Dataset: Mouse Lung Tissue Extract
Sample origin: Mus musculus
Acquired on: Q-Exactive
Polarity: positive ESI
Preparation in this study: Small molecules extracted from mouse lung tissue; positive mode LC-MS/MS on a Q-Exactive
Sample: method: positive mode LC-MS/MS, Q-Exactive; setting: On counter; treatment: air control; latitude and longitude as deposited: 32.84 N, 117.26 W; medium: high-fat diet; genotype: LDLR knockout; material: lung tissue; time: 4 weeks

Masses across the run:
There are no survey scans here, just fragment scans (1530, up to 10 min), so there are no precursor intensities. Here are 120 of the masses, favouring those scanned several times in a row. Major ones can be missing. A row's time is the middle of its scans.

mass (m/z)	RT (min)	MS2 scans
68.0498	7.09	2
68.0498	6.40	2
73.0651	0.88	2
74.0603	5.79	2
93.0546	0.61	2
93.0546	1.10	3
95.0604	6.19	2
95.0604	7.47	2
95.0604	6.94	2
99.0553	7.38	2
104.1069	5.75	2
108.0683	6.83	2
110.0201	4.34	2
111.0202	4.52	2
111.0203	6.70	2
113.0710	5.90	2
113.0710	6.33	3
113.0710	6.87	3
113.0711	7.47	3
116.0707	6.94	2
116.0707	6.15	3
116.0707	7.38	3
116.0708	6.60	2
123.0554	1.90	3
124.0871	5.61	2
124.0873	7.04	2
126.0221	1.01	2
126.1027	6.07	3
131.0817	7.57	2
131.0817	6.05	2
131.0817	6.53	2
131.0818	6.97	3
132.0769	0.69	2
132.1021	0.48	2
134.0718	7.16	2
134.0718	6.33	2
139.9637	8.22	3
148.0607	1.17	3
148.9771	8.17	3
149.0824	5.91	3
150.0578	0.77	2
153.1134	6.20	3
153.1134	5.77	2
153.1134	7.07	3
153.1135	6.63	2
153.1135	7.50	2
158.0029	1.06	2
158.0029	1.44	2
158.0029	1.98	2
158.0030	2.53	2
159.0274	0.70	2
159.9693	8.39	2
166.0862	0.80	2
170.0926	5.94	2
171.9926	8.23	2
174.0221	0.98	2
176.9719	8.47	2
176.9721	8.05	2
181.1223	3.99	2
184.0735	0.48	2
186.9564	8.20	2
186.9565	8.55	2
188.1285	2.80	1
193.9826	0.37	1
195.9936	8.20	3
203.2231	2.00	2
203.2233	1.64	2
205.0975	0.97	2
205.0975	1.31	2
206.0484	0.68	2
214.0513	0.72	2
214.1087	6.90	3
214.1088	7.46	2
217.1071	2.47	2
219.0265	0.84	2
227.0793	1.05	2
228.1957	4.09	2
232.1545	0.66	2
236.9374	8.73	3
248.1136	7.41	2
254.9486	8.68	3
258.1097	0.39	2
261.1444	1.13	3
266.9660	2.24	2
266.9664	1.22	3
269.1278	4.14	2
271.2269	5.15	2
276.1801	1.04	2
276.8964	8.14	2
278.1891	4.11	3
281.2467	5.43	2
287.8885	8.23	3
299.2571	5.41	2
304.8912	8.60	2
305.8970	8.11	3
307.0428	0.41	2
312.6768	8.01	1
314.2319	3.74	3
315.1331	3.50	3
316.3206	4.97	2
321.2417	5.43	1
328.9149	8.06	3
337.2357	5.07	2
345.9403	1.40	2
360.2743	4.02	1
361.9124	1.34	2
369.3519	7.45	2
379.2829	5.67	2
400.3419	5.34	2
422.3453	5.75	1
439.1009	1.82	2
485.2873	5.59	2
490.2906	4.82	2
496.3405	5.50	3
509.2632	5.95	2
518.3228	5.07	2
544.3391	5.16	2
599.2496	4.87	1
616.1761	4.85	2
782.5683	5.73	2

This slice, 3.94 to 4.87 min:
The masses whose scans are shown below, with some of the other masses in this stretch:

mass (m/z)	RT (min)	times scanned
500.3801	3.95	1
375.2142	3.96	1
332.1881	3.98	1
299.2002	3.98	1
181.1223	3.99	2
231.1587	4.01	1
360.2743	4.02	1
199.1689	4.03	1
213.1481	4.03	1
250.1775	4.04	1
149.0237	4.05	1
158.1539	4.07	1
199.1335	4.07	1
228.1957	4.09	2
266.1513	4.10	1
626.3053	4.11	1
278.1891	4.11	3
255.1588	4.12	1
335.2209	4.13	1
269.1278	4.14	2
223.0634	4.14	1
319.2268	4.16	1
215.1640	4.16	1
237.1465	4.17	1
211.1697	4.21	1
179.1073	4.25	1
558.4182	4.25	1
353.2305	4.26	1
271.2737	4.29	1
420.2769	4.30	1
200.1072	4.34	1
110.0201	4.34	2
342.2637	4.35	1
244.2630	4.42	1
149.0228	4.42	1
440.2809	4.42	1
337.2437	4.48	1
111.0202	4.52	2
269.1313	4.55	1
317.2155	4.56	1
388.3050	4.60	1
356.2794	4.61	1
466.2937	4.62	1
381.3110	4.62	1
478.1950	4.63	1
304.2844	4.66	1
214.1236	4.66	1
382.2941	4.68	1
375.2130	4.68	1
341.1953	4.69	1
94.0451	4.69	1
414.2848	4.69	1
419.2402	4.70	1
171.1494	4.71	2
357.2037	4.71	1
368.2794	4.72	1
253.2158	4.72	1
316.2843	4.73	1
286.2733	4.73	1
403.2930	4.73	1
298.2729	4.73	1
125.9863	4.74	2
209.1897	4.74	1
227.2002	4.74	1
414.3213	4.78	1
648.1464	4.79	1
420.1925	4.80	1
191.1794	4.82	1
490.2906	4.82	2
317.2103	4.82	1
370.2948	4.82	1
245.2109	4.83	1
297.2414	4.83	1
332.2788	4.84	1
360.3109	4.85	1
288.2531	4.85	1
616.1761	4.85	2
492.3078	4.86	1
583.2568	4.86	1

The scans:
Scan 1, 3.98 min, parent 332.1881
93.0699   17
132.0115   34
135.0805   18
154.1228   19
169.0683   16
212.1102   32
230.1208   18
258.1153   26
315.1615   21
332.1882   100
Likely formula C16H29NO4S ([M+H]+, ion C16H30NO4S+).
Peak formulas, by exact mass: 93.0699 C7H9+; 132.0115 C4H6NO2S+; 135.0805 C9H11O+; 154.1228 C9H16NO+; 169.0683 C9H13OS+; 212.1102 C11H18NOS+; 230.1208 C11H20NO2S+; 258.1153 C12H20NO3S+; 315.1615 C16H27O4S+; 332.1882 precursor
Possible structures for C16H29NO4S [M+H]+ (probability): 15% CCCCOC(=O)CCCCCCCC1NC(C(=O)O)CS1 (in silico); 85% other

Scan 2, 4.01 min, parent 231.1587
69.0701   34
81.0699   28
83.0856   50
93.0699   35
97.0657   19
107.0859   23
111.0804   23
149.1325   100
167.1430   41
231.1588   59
Likely formula C12H22O4 ([M+H]+, ion C12H23O4+).
Peak formulas, by exact mass: 69.0701 C5H9+; 81.0699 C6H9+; 83.0856 C6H11+; 93.0699 C7H9+; 97.0657 C6H9O+; 107.0859 C8H11+; 111.0804 C7H11O+; 149.1325 C11H17+; 167.1430 C11H19O+; 231.1588 precursor
Possible structures for C12H22O4 [M+H]+ (probability): 39% Dodecanedioic acid, O=C(O)CCCCCCCCCCC(=O)O; 61% other

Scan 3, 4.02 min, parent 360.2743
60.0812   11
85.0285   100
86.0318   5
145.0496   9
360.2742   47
Lipid: CAR 12:0;O (C19H37NO5, [M+H]+). The places of the oxygens and of any double bond are not determined.
Peak formulas, by exact mass: 60.0812 C3H10N+; 85.0285 C4H5O2+; 145.0496 C6H9O4+; 360.2742 precursor

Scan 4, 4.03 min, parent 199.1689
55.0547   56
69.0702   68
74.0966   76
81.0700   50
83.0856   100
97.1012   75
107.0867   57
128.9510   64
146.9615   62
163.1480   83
The ion is C12H23O2+.
Peak formulas, by exact mass: 55.0547 C4H7+; 69.0702 C5H9+; 81.0700 C6H9+; 83.0856 C6H11+; 97.1012 C7H13+; 107.0867 C8H11+; 163.1480 C12H19+

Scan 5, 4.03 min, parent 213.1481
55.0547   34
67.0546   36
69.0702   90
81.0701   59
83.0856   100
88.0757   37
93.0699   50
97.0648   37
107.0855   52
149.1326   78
Elutes with scan 2, and together they fit one molecule, C12H22O4, as [M+H]+ there and [M+H-H2O]+ here. Putatively Dodecanedioic acid (C12H22O4, [M+H-H2O]+): C(CCCCCC(=O)O)CCCCC(=O)O Shorthand FA 12:1;O2. The spectrum does not place double bonds or branches.
Peak formulas, by exact mass: 55.0547 C4H7+; 67.0546 C5H7+; 69.0702 C5H9+; 81.0701 C6H9+; 83.0856 C6H11+; 93.0699 C7H9+; 97.0648 C6H9O+; 107.0855 C8H11+; 149.1326 C11H17+

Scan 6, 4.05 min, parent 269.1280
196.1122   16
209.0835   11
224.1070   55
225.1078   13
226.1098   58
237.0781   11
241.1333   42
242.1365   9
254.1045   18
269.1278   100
Likely formula C16H16N2O2 ([M+H]+, ion C16H17N2O2+).
Peak formulas, by exact mass: 196.1122 C14H14N+; 209.0835 C14H11NO+•; 224.1070 C15H14NO+; 226.1098 C14H14N2O+•; 237.0781 C15H11NO2+•; 241.1333 C15H17N2O+; 254.1045 C15H14N2O2+•; 269.1278 precursor

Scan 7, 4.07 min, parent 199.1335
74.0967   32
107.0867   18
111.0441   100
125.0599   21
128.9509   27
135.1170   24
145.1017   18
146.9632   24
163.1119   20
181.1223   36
Likely formula C11H18O3 ([M+H]+, ion C11H19O3+).
Peak formulas, by exact mass: 107.0867 C8H11+; 111.0441 C6H7O2+; 125.0599 C7H9O2+; 135.1170 C10H15+; 145.1017 C11H13+; 163.1119 C11H15O+; 181.1223 C11H17O2+

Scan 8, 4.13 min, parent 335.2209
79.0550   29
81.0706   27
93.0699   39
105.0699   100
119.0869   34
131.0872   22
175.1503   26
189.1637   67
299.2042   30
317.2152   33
The ion is C20H31O4+.
Peak formulas, by exact mass: 79.0550 C6H7+; 81.0706 C6H9+; 93.0699 C7H9+; 105.0699 C8H9+; 189.1637 C14H21+
Possible structures for C20H32O5 [M+H-H2O]+ (probability): 28% PGI2, CCCCCC(O)C=CC1C(O)CC2OC(=CCCCC(=O)O)CC21; 6% CCCCCC(O)C=CC1C(O)CC2OC(=CCCC(=O)O)CCC21; 66% other

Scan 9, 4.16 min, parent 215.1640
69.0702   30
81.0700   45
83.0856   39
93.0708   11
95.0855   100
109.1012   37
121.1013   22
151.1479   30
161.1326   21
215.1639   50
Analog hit: Dodecanedioic acid | O=C(O)CCCCCCCCCCC(=O)O | [M+H-H2O]+ | delta +2.0157 | +H2. 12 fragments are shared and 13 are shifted. That gives C12H23O3+. Reads as two more hydrogens (a reduced form). Treat the relationship as a lead only.
Peak formulas, by exact mass: 69.0702 C5H9+; 81.0700 C6H9+; 83.0856 C6H11+; 93.0708 C7H9+; 95.0855 C7H11+; 109.1012 C8H13+; 121.1013 C9H13+; 151.1479 C11H19+; 161.1326 C12H17+; 215.1639 precursor

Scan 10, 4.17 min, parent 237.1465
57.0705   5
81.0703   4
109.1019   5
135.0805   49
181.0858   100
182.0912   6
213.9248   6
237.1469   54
The ion is C14H21O3+.
Peak formulas, by exact mass: 57.0705 C4H9+; 81.0703 C6H9+; 109.1019 C8H13+; 135.0805 C9H11O+; 181.0858 C10H13O3+; 237.1469 precursor

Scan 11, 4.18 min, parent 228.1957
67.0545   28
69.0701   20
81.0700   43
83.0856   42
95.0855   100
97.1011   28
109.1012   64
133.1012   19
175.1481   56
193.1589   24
The ion is C13H26NO2+. Likely class: Fatty Acyls.
Peak formulas, by exact mass: 67.0545 C5H7+; 69.0701 C5H9+; 81.0700 C6H9+; 83.0856 C6H11+; 95.0855 C7H11+; 97.1011 C7H13+; 109.1012 C8H13+; 133.1012 C10H13+; 175.1481 C13H19+; 193.1589 C13H21O+

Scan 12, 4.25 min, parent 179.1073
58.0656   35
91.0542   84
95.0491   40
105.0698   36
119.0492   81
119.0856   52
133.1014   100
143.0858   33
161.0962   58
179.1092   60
Losses from the precursor: H2O to 161.0962, 2 H2O to 143.0858, CH2O2 to 133.1014, C2H4O2 to 119.0856. Small ions: 133.1014 C10H13+, 119.0856 C9H11+, 105.0698 C8H9+, 91.0542 C7H7+, 58.0656 C3H8N+.

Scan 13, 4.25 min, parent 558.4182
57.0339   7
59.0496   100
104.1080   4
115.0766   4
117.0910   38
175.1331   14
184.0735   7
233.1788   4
PPG (9), CC(O)COC(C)COC(C)COC(C)COC(C)COC(C)COC(C)COC(C)COC(C)CO; C27H56O10, [M+NH4]+. No standard was run.
Peak formulas, by exact mass: 57.0339 C3H5O+; 59.0496 C3H7O+; 117.0910 C6H13O2+; 175.1331 C9H19O3+
Possible structures for C27H56O10 [M+NH4]+ (probability): 96% PPG (9), CC(O)COC(C)COC(C)COC(C)COC(C)COC(C)COC(C)COC(C)COC(C)CO; 4% other

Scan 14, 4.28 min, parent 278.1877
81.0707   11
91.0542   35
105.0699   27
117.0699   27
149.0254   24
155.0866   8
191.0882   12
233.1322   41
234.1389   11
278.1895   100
The ion is C20H24N+.
Peak formulas, by exact mass: 81.0707 C6H9+; 91.0542 C7H7+; 105.0699 C8H9+; 117.0699 C9H9+; 155.0866 C12H11+; 233.1322 C18H17+; 234.1389 C18H18+•; 278.1895 precursor

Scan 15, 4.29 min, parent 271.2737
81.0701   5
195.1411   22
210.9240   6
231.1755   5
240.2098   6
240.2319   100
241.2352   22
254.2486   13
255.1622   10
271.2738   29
Likely formula C16H34N2O ([M+H]+, ion C16H35N2O+).
Peak formulas, by exact mass: 81.0701 C6H9+; 240.2319 C15H30NO+; 254.2486 C16H32NO+; 271.2738 precursor
Possible structures for C16H34N2O [M+H]+ (probability): 16% N-[3-(methylamino)propyl]dodecanamide, CCCCCCCCCCCC(=O)NCCCNC; 8% N-(3-aminopropyl)-N-methyldodecanamide, CCCCCCCCCCCC(=O)N(C)CCCN; 76% other

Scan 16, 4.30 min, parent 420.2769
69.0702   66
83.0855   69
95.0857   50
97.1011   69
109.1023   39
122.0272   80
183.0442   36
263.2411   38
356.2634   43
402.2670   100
Likely formula C21H41NO5S ([M+H]+, ion C21H42NO5S+).
Peak formulas, by exact mass: 69.0702 C5H9+; 83.0855 C6H11+; 95.0857 C7H11+; 97.1011 C7H13+; 109.1023 C8H13+; 122.0272 C3H8NO2S+; 356.2634 C20H38NO2S+; 402.2670 C21H40NO4S+

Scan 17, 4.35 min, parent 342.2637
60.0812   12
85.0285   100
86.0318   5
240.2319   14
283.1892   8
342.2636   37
[M+H]+ of CAR 12:1, C19H35NO4 (rule-based lipid annotation).
Peak formulas, by exact mass: 60.0812 C3H10N+; 85.0285 C4H5O2+; 240.2319 C15H30NO+; 283.1892 C16H27O4+; 342.2636 precursor

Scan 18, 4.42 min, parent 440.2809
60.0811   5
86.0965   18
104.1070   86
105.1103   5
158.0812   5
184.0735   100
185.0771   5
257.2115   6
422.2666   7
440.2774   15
The ion is C20H43NO7P+.
Peak formulas, by exact mass: 60.0811 C3H10N+; 86.0965 C5H12N+; 104.1070 C5H14NO+; 158.0812 C7H12NO3+; 184.0735 C5H15NO4P+; 257.2115 C15H29O3+; 422.2666 C20H41NO6P+; 440.2774 precursor

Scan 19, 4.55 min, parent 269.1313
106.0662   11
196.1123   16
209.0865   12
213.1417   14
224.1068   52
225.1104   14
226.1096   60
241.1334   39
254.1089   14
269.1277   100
Likely formula C16H16N2O2 ([M+H]+, ion C16H17N2O2+).
Peak formulas, by exact mass: 106.0662 C7H8N+; 196.1123 C14H14N+; 224.1068 C15H14NO+; 226.1096 C14H14N2O+•; 241.1334 C15H17N2O+; 269.1277 precursor

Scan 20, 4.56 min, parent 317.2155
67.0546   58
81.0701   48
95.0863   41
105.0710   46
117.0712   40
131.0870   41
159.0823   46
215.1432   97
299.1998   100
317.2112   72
Small ions: 105.0710 C8H9+, 95.0863 C7H11+, 81.0701 C6H9+, 67.0546 C5H7+.

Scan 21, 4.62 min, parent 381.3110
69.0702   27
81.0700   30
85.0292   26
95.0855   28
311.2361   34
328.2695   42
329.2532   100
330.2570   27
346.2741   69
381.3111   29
Ion formula probably C22H41N2O3+. This spectrum alone may not be enough to confirm it.

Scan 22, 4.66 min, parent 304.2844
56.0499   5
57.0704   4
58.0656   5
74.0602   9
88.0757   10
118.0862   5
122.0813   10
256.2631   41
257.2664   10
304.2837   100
Tentatively N,N-bis(2-hydroxyethyl)tridecan-1-amine oxide, CCCCCCCCCCCCC[N+]([O-])(CCO)CCO or a related isomer (C17H37NO3, [M+H]+). Likely class: Organonitrogen compounds.
Peak formulas, by exact mass: 56.0499 C3H6N+; 57.0704 C4H9+; 58.0656 C3H8N+; 74.0602 C3H8NO+; 88.0757 C4H10NO+; 118.0862 C5H12NO2+; 122.0813 C4H12NO3+; 256.2631 C16H34NO+; 304.2837 precursor

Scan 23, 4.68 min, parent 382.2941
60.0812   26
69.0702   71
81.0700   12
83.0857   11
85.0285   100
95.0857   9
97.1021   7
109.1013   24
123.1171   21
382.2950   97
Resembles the [M+H]+ spectrum of CAR 18:2 (m/z 424.3421); the precursor differs by -C3H6. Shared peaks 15, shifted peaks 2. So [M+H]+ of C22H39NO4. The link is tentative.
Peak formulas, by exact mass: 60.0812 C3H10N+; 69.0702 C5H9+; 81.0700 C6H9+; 83.0857 C6H11+; 85.0285 C4H5O2+; 95.0857 C7H11+; 97.1021 C7H13+; 109.1013 C8H13+; 123.1171 C9H15+; 382.2950 precursor

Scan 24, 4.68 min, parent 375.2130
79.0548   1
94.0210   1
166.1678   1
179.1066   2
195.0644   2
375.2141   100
Ion formula probably C20H32NaO5+.
Peak formulas, by exact mass: 79.0548 C6H7+; 179.1066 C11H15O2+; 195.0644 C10H11O4+; 375.2141 precursor
Possible structures for C20H32O5 [M+Na]+ (probability): 11% PGI2, CCCCCC(O)C=CC1C(O)CC2OC(=CCCCC(=O)O)CC21; 89% other

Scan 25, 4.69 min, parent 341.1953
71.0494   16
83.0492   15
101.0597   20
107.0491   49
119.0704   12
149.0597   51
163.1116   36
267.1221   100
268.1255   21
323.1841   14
The ion is C18H29O6+. Likely class: Benzene and substituted derivatives.
Peak formulas, by exact mass: 71.0494 C4H7O+; 83.0492 C5H7O+; 101.0597 C5H9O2+; 107.0491 C7H7O+; 119.0704 C5H11O3+; 149.0597 C9H9O2+; 163.1116 C11H15O+; 267.1221 C14H19O5+; 323.1841 C18H27O5+

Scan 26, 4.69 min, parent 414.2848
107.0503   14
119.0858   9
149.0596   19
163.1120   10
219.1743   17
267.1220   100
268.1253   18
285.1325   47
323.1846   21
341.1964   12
The ion is C22H40NO6+. Some main peaks are unassigned, so the spectrum may be mixed.

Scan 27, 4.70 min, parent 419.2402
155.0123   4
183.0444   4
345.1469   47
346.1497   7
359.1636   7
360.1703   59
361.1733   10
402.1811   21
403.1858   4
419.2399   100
The ion is C22H36NaO6+. This ion alone may not settle the call. Some main peaks are unassigned, so the spectrum may be mixed.

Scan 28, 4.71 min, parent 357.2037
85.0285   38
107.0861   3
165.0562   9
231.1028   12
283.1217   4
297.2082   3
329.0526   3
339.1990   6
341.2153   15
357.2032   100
Ion formula probably C20H30NaO4+. This ion alone may not settle the call.
Peak formulas, by exact mass: 85.0285 C4H5O2+; 107.0861 C8H11+; 231.1028 C14H15O3+; 297.2082 C17H29O4+; 357.2032 precursor

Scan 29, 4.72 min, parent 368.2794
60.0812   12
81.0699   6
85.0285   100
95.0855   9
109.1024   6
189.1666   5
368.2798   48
The ion is C21H38NO4+.
Peak formulas, by exact mass: 60.0812 C3H10N+; 81.0699 C6H9+; 85.0285 C4H5O2+; 95.0855 C7H11+; 368.2798 precursor

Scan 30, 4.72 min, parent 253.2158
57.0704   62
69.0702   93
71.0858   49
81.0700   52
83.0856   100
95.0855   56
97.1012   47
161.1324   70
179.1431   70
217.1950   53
The ion is C16H29O2+.
Peak formulas, by exact mass: 57.0704 C4H9+; 69.0702 C5H9+; 71.0858 C5H11+; 81.0700 C6H9+; 83.0856 C6H11+; 95.0855 C7H11+; 97.1012 C7H13+; 179.1431 C12H19O+; 217.1950 C16H25+

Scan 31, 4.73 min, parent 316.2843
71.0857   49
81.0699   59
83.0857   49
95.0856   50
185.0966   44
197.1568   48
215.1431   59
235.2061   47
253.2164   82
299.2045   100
Ion formula probably C18H38NO3+.

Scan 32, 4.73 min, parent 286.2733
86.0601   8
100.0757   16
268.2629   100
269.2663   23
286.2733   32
Likely formula C17H35NO2 ([M+H]+, ion C17H36NO2+).
Peak formulas, by exact mass: 86.0601 C4H8NO+; 100.0757 C5H10NO+; 268.2629 C17H34NO+; 286.2733 precursor

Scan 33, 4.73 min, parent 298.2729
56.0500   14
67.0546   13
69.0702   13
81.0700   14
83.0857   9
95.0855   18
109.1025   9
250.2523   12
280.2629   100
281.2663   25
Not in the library, but it fragments like SPB 17:1;O2 offset by +12.0000 = +C. (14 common, 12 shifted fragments) Formula C18H35NO2, [M+H]+. Treat the relationship as a lead only.
Peak formulas, by exact mass: 56.0500 C3H6N+; 67.0546 C5H7+; 69.0702 C5H9+; 81.0700 C6H9+; 83.0857 C6H11+; 95.0855 C7H11+; 250.2523 C17H32N+; 280.2629 C18H34NO+

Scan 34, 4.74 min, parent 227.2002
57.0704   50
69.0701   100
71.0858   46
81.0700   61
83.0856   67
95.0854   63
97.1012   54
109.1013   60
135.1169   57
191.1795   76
The ion is C14H27O2+.
Peak formulas, by exact mass: 57.0704 C4H9+; 69.0701 C5H9+; 71.0858 C5H11+; 81.0700 C6H9+; 83.0856 C6H11+; 95.0854 C7H11+; 97.1012 C7H13+; 109.1013 C8H13+; 191.1795 C14H23+

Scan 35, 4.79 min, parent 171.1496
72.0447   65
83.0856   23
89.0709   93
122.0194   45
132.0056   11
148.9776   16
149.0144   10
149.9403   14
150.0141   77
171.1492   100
Tentatively 3-Cyclohexyl-1,1-dimethylurea, CN(C)C(=O)NC1CCCCC1 (C9H18N2O, [M+H]+).
Peak formulas, by exact mass: 72.0447 C3H6NO+; 83.0856 C6H11+; 89.0709 C3H9N2O+; 171.1492 precursor
Possible structures for C9H18N2O [M+H]+ (probability): 61% 3-Cyclohexyl-1,1-dimethylurea, CN(C)C(=O)NC1CCCCC1; 39% other

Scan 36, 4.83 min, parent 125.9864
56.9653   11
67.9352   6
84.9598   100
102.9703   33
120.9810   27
Probably not a sample metabolite as such: calcium adduct ion, CaC3H4NO2+.

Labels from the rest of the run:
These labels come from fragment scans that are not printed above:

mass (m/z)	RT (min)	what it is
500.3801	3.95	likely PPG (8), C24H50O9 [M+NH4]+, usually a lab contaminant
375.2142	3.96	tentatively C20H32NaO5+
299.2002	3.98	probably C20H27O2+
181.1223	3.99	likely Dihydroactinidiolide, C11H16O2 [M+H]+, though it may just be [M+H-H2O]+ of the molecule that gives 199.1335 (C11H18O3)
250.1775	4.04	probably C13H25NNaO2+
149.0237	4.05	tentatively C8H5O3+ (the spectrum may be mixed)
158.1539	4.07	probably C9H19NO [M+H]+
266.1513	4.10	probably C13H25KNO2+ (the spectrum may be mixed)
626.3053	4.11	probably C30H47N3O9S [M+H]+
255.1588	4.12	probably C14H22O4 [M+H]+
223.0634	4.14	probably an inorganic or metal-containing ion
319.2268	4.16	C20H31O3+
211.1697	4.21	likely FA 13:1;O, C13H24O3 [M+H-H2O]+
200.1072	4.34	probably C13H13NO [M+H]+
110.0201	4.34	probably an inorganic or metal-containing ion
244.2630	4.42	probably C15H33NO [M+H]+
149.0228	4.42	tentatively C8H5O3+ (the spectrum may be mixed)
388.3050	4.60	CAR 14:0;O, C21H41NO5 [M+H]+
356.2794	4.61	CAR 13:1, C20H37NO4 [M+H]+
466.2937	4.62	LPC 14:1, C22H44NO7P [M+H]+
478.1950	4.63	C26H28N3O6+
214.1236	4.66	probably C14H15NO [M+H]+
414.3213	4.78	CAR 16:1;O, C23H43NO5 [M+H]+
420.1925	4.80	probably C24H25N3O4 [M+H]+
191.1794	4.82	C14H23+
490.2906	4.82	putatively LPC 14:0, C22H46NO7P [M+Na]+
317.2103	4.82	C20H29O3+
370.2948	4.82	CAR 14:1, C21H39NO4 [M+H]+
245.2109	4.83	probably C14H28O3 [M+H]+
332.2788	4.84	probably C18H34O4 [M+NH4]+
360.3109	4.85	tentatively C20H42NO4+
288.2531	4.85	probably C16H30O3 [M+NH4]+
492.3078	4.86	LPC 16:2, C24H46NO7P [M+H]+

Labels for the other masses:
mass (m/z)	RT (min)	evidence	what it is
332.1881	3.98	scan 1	probably C16H29NO4S [M+H]+
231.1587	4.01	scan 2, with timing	probably [M+H]+ of the molecule that gives 213.1481 (putatively Dodecanedioic acid or an isomer)
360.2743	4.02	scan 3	CAR 12:0;O, C19H37NO5 [M+H]+
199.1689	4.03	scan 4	C12H23O2+
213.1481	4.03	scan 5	putatively Dodecanedioic acid or an isomer, C12H22O4 [M+H-H2O]+
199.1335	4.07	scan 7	probably C11H18O3 [M+H]+
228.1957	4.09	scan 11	C13H26NO2+
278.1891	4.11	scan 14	C20H24N+
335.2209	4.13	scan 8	C20H31O4+
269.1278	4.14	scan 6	probably C16H16N2O2 [M+H]+
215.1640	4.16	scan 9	C12H23O3+
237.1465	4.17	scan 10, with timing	probably [M+H-H2O]+ of the molecule that gives 255.1588 (C14H22O4)
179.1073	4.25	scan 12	unknown
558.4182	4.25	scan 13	PPG (9), C27H56O10 [M+NH4]+, usually a lab contaminant
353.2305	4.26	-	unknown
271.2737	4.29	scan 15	probably C16H34N2O [M+H]+
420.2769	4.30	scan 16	probably C21H41NO5S [M+H]+
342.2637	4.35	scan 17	CAR 12:1, C19H35NO4 [M+H]+
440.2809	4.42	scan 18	C20H43NO7P+
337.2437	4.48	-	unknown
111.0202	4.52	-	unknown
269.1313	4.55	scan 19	probably C16H16N2O2 [M+H]+
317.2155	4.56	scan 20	unknown
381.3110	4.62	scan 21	tentatively C22H41N2O3+
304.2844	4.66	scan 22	tentatively N,N-bis(2-hydroxyethyl)tridecan-1-amine oxide or an isomer, C17H37NO3 [M+H]+, usually a lab contaminant
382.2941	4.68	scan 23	probably C22H39NO4 [M+H]+
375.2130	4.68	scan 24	tentatively C20H32NaO5+
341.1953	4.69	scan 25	C18H29O6+
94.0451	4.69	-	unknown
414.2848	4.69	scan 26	probably C22H40NO6+ (the spectrum may be mixed)
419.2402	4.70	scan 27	probably C22H36NaO6+ (the spectrum may be mixed)
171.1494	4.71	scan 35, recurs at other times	tentatively 3-Cyclohexyl-1,1-dimethylurea, C9H18N2O [M+H]+ (perhaps background, or a peak's tail)
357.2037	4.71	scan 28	tentatively C20H30NaO4+
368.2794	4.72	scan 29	C21H38NO4+
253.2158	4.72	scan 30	C16H29O2+
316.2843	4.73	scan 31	tentatively C18H38NO3+
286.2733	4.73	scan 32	probably C17H35NO2 [M+H]+
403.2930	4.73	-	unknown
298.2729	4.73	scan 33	probably C18H35NO2 [M+H]+
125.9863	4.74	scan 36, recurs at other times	probably a calcium adduct ion (perhaps background, or a peak's tail)
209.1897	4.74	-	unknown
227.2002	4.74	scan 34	C14H27O2+
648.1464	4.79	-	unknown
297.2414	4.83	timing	probably [M+H-H2O]+ of the molecule that gives 332.2788 (C18H34O4)
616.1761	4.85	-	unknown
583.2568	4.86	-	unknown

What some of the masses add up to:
- At 4.03 min, 2 masses probably come from one molecule, putatively Dodecanedioic acid or an isomer (C12H22O4): 213.1481 [M+H-H2O]+ and 231.1587 [M+H]+.
- At 4.12 min, 2 masses probably come from one molecule, C14H22O4: 255.1588 [M+H]+ and 237.1465 [M+H-H2O]+.
- At 4.84 min, 2 masses probably come from one molecule, C18H34O4: 332.2788 [M+NH4]+ and 297.2414 [M+H-H2O]+.